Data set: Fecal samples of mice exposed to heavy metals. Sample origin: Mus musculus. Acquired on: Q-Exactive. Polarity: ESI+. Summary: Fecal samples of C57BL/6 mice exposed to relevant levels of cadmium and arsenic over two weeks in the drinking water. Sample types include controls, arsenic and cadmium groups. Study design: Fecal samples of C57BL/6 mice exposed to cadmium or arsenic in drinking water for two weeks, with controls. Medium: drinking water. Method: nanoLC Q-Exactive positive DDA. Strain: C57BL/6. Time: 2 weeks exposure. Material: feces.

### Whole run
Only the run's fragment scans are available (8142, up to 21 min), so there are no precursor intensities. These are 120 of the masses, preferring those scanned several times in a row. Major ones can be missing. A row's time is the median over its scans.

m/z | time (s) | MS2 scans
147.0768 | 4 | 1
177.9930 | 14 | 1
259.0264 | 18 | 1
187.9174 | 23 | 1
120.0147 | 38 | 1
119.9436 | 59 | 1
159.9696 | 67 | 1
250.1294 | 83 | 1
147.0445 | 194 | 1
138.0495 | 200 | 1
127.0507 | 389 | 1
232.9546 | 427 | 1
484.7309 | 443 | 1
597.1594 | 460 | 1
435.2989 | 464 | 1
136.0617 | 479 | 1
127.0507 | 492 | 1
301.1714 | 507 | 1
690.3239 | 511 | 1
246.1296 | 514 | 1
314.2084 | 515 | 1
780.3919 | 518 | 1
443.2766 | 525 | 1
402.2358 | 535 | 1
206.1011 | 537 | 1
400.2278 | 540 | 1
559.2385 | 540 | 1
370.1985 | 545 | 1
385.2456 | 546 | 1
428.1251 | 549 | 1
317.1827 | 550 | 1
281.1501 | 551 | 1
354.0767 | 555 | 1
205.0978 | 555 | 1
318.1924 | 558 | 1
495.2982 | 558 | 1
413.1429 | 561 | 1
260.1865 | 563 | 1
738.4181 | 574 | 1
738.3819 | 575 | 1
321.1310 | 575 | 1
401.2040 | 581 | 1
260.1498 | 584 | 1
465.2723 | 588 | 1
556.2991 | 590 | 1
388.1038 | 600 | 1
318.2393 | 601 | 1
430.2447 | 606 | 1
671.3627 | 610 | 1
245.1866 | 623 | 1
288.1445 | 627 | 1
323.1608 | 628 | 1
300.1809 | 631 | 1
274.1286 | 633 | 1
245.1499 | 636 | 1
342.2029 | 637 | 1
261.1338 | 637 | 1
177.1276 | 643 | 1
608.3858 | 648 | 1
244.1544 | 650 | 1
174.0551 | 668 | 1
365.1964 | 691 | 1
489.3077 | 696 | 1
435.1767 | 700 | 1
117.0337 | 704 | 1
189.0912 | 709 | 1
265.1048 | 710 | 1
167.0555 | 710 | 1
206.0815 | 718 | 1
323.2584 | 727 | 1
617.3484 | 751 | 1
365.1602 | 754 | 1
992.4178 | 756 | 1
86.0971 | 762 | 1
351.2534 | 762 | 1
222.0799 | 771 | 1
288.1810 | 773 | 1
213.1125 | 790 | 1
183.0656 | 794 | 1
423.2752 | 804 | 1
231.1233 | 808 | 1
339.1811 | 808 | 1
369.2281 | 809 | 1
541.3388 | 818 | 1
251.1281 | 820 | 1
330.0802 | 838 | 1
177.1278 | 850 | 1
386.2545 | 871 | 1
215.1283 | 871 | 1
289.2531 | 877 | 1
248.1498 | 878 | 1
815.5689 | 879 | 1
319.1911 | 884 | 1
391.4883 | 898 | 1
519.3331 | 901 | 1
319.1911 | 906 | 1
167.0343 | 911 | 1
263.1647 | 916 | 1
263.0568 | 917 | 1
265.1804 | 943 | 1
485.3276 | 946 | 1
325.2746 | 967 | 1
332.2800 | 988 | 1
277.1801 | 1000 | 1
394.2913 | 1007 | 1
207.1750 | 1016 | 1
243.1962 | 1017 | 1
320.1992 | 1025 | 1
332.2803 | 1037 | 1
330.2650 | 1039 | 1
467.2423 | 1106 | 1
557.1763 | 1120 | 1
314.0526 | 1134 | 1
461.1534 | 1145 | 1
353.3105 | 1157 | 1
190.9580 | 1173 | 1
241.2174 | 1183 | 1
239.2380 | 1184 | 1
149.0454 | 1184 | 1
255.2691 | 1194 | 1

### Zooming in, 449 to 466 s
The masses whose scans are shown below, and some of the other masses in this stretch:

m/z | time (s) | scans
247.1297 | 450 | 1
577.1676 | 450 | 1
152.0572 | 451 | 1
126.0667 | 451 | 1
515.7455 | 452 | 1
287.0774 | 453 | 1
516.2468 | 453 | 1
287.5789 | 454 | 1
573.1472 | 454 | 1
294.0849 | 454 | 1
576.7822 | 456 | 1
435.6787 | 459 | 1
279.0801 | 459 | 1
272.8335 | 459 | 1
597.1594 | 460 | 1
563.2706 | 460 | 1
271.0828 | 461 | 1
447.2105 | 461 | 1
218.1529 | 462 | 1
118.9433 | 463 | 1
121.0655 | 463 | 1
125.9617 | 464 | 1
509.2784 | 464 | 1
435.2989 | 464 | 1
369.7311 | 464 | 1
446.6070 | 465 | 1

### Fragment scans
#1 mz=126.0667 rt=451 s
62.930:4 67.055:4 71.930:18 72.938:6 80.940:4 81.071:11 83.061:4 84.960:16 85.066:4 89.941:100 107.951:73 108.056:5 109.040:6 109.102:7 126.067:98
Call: Best ion formula, uncertain: C5H8N3O+. Much of the strong signal is not assigned to this ion.

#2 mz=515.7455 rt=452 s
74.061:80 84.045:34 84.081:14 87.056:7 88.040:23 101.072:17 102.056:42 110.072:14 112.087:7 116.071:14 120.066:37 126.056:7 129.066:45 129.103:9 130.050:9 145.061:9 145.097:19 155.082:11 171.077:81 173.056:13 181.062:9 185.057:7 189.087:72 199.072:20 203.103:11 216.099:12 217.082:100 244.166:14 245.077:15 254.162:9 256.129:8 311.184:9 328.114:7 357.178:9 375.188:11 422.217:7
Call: Small ions: 173.056 C6H9N2O4+, 171.077 C7H11N2O3+, 145.097 C6H13N2O2+, 130.050 C5H8NO3+, 129.066 C5H9N2O2+, 126.056 C6H8NO2+, 120.066 C4H10NO3+, 116.071 C5H10NO2+, 112.087 C5H10N3+, 110.072 C5H8N3+, 102.056 C4H8NO2+, 101.072 C4H9N2O+, 88.040 C3H6NO2+, 87.056 C3H7N2O+, 84.081 C5H10N+, 84.045 C4H6NO+, 74.061 C3H8NO+. Commonly read as 84.045 (glutamate or glutamine fragment), though other structures fit. Formula: undetermined. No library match.

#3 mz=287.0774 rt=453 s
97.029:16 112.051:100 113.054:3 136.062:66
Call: Small ions: 112.051 C4H6N3O+, 97.029 C5H5O2+. Formula: undetermined. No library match.

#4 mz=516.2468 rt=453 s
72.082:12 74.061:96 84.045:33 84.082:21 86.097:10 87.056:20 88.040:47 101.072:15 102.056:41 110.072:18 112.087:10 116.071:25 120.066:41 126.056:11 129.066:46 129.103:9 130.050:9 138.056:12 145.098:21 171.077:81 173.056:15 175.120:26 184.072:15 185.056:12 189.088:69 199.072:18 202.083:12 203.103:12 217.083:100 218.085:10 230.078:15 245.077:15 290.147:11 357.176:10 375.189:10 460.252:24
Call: Best ion formula, uncertain: C25H34N5O7+.
Assigned peaks: 72.082 C4H10N+; 74.061 C3H8NO+; 84.045 C4H6NO+; 84.082 C5H10N+; 86.097 C5H12N+; 87.056 C3H7N2O+; 88.040 C3H6NO2+; 101.072 C4H9N2O+; 102.056 C4H8NO2+; 110.072 C5H8N3+; 112.087 C5H10N3+; 116.071 C5H10NO2+; 120.066 C4H10NO3+; 126.056 C6H8NO2+; 129.066 C5H9N2O2+; 129.103 C6H13N2O+; 130.050 C5H8NO3+; 138.056 C7H8NO2+; 145.098 C6H13N2O2+; 171.077 C7H11N2O3+; 173.056 C6H9N2O4+; 175.120 C6H15N4O2+; 189.088 C7H13N2O4+; 199.072 C8H11N2O4+; 202.083 C7H12N3O4+; 203.103 C8H15N2O4+; 217.083 C8H13N2O5+; 230.078 C8H12N3O5+; 245.077 C9H13N2O6+; 290.147 C10H20N5O5+; 375.189 C15H27N4O7+

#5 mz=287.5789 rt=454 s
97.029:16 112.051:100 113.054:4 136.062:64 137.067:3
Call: Formula: undetermined. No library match.

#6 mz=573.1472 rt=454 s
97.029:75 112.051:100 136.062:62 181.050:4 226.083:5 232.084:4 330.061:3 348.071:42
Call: Tentatively Nc1ccn(C2OC(CO)C(O)C2OP(=O)(O)OCC2OC(n3cnc4c(N)ncnc43)C(O)C2O)c(=O)n1 or a related isomer (C19H25N8O11P, [M+H]+).
Assigned peaks: 97.029 C5H5O2+; 112.051 C4H6N3O+

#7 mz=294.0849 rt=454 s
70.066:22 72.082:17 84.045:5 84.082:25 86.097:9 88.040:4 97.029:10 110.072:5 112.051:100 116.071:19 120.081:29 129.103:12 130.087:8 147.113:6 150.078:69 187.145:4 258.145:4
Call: Small ions: 147.113 C6H15N2O2+, 120.081 C8H10N+, 116.071 C5H10NO2+, 112.051 C4H6N3O+, 97.029 C5H5O2+, 86.097 C5H12N+, 84.082 C5H10N+, 72.082 C4H10N+, 70.066 C4H8N+. Commonly read as 120.081 (phenylalanine immonium), 84.082 (lysine or pipecolate immonium), 70.066 (proline immonium), though other structures fit. Formula: undetermined. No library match.

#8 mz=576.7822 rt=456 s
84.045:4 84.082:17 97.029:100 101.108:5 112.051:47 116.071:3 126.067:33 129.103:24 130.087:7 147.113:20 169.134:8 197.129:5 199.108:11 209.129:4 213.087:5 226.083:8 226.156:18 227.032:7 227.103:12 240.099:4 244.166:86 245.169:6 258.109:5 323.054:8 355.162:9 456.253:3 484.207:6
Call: Small ions: 147.113 C6H15N2O2+, 126.067 C5H8N3O+, 112.051 C4H6N3O+, 101.108 C5H13N2+, 97.029 C5H5O2+, 84.082 C5H10N+. Commonly read as 84.082 (lysine or pipecolate immonium), though other structures fit. Formula: undetermined. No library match.

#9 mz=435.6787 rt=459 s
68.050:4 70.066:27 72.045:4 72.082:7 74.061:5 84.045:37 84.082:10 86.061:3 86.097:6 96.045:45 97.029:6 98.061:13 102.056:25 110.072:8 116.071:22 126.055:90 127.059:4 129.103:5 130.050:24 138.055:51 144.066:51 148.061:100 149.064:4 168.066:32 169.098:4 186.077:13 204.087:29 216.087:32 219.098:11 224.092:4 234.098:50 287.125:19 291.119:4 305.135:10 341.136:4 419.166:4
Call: Small ions: 144.066 C6H10NO3+, 130.050 C5H8NO3+, 116.071 C5H10NO2+, 110.072 C5H8N3+, 102.056 C4H8NO2+, 98.061 C5H8NO+, 97.029 C5H5O2+, 96.045 C5H6NO+, 86.097 C5H12N+, 84.082 C5H10N+, 84.045 C4H6NO+, 72.082 C4H10N+, 70.066 C4H8N+. Commonly read as 84.045 (glutamate or glutamine fragment), 70.066 (proline immonium), though other structures fit. Formula: undetermined. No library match.

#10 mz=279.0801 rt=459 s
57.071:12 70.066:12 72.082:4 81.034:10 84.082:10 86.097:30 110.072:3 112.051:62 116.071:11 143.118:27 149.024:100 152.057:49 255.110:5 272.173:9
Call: Small ions: 112.051 C4H6N3O+, 84.082 C5H10N+, 81.034 C5H5O+, 70.066 C4H8N+, 57.071 C4H9+. Formula: undetermined. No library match.

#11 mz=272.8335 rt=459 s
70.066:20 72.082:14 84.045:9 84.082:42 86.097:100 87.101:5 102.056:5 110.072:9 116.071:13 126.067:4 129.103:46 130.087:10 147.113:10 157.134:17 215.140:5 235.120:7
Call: Small ions: 72.082 C4H10N+, 70.066 C4H8N+. Commonly read as 70.066 (proline immonium), though other structures fit. Formula: undetermined. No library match.

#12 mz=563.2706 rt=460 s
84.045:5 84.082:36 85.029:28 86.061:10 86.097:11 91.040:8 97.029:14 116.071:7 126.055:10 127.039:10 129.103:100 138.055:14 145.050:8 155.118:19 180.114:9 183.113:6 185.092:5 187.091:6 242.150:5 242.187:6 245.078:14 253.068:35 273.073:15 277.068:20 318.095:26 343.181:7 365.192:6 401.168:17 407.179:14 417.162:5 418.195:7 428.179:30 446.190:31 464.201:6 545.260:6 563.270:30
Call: Small ions: 116.071 C5H10NO2+, 97.029 C5H5O2+, 91.040 C3H7O3+, 86.097 C5H12N+, 86.061 C4H8NO+, 85.029 C4H5O2+, 84.082 C5H10N+, 84.045 C4H6NO+. Commonly read as 84.082 (lysine or pipecolate immonium), though other structures fit. Formula: undetermined. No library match.

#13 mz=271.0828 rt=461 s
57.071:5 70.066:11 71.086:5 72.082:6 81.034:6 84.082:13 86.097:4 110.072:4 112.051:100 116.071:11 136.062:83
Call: Small ions: 116.071 C5H10NO2+, 112.051 C4H6N3O+, 84.082 C5H10N+, 81.034 C5H5O+, 70.066 C4H8N+. Formula: undetermined. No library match.

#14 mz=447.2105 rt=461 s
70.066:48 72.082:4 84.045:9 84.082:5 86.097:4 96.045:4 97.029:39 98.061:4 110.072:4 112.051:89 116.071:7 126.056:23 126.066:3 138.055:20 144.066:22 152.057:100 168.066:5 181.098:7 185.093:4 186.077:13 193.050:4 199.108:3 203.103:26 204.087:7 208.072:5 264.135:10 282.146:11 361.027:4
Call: Small ions: 144.066 C6H10NO3+, 126.056 C6H8NO2+, 116.071 C5H10NO2+, 112.051 C4H6N3O+, 97.029 C5H5O2+, 84.082 C5H10N+, 84.045 C4H6NO+, 70.066 C4H8N+. Commonly read as 70.066 (proline immonium), though other structures fit. Formula: undetermined. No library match.

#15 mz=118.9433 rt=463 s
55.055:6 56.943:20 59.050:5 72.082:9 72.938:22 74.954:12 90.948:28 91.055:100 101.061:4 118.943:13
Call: Likely iron adduct ion: FeCH3O3+.

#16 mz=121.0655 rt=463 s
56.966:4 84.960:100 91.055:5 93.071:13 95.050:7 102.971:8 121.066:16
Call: Ion formula C8H9O+; adduct and structure open. A better scan would help confirm this. Much of the strong signal is not assigned to this ion.

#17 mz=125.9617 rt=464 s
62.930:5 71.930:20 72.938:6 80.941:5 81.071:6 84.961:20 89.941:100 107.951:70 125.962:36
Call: Reads as inorganic or metal-containing ion.

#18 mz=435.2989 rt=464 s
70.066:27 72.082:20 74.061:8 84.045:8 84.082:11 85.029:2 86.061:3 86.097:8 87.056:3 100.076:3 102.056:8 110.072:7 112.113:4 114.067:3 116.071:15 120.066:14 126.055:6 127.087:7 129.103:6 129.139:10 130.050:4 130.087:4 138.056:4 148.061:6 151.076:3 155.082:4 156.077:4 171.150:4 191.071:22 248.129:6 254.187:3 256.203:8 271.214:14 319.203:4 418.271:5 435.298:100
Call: Candidate ion formulas, none certain: C23H39N4O4+, score 0.68. The first would be C23H38N4O4 as [M+H]+. Under C23H39N4O4+: fragments: 418.271 C23H36N3O4+, 319.203 C18H27N2O3+, 271.214 C13H27N4O2+, 256.203 C13H26N3O2+, 254.187 C13H24N3O2+, 248.129 C14H18NO3+, 191.071 C11H11O3+, 171.150 C9H19N2O+, 156.077 C6H10N3O2+, 155.082 C7H11N2O2+, 151.076 C9H11O2+, 148.061 C5H10NO4+, 138.056 C7H8NO2+, 130.087 C6H12NO2+, 130.050 C5H8NO3+, 129.139 C7H17N2+, 129.103 C6H13N2O+, 127.087 C6H11N2O+, 126.055 C6H8NO2+, 120.066 C4H10NO3+, 116.071 C5H10NO2+, 114.067 C4H8N3O+, 112.113 C7H14N+, 110.072 C5H8N3+, 102.056 C4H8NO2+, 100.076 C5H10NO+, 87.056 C3H7N2O+, 86.097 C5H12N+, 86.061 C4H8NO+, 85.029 C4H5O2+, 84.082 C5H10N+, 84.045 C4H6NO+, 74.061 C3H8NO+, 72.082 C4H10N+, 70.066 C4H8N+. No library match.

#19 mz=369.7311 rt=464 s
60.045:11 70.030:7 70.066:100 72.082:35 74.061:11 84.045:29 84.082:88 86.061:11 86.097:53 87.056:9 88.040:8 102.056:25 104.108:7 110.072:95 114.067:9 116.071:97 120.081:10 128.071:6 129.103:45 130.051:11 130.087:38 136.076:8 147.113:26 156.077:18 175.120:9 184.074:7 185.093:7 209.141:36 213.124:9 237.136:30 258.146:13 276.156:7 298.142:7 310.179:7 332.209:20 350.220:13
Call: Small ions: 156.077 C6H10N3O2+, 147.113 C6H15N2O2+, 136.076 C8H10NO+, 130.051 C5H8NO3+, 120.081 C8H10N+, 116.071 C5H10NO2+, 110.072 C5H8N3+, 104.108 C5H14NO+, 102.056 C4H8NO2+, 88.040 C3H6NO2+, 87.056 C3H7N2O+, 86.097 C5H12N+, 86.061 C4H8NO+, 84.082 C5H10N+, 84.045 C4H6NO+, 74.061 C3H8NO+, 72.082 C4H10N+, 70.066 C4H8N+, 70.030 C3H4NO+, 60.045 C2H6NO+. Commonly read as 110.072 (histidine immonium), 84.082 (lysine or pipecolate immonium), 84.045 (glutamate or glutamine fragment), though other structures fit. Formula: undetermined. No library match.

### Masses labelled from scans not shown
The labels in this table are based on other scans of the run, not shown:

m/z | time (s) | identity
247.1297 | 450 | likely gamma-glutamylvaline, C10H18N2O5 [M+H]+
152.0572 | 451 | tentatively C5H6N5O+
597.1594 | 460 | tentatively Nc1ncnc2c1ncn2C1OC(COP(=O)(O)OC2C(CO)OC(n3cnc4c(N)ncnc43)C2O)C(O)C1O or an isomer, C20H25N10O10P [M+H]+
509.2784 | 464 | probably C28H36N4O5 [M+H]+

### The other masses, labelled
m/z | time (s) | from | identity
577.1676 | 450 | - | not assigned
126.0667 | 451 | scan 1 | tentatively C5H8N3O+ (the spectrum may be mixed)
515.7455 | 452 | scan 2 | not assigned
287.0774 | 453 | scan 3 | not assigned
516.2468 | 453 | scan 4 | tentatively C25H34N5O7+
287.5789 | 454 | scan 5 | not assigned
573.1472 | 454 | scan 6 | tentatively Nc1ccn(C2OC(CO)C(O)C2OP(=O)(O)OCC2OC(n3cnc4c(N)ncnc43)C(O)C2O)c(=O)n1 or an isomer, C19H25N8O11P [M+H]+
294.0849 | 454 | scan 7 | not assigned
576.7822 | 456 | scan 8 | not assigned
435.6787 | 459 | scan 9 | not assigned
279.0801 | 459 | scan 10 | not assigned
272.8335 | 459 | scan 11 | not assigned
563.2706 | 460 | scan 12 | not assigned
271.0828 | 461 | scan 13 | not assigned
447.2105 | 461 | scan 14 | not assigned
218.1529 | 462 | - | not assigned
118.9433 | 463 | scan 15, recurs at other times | probably an iron adduct ion (perhaps background, or a peak's tail)
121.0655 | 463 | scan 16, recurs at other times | probably C8H9O+ (the spectrum may be mixed) (perhaps background, or a peak's tail)
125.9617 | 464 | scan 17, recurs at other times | probably an inorganic or metal-containing ion (perhaps background, or a peak's tail)
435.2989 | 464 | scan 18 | not assigned
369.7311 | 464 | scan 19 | not assigned
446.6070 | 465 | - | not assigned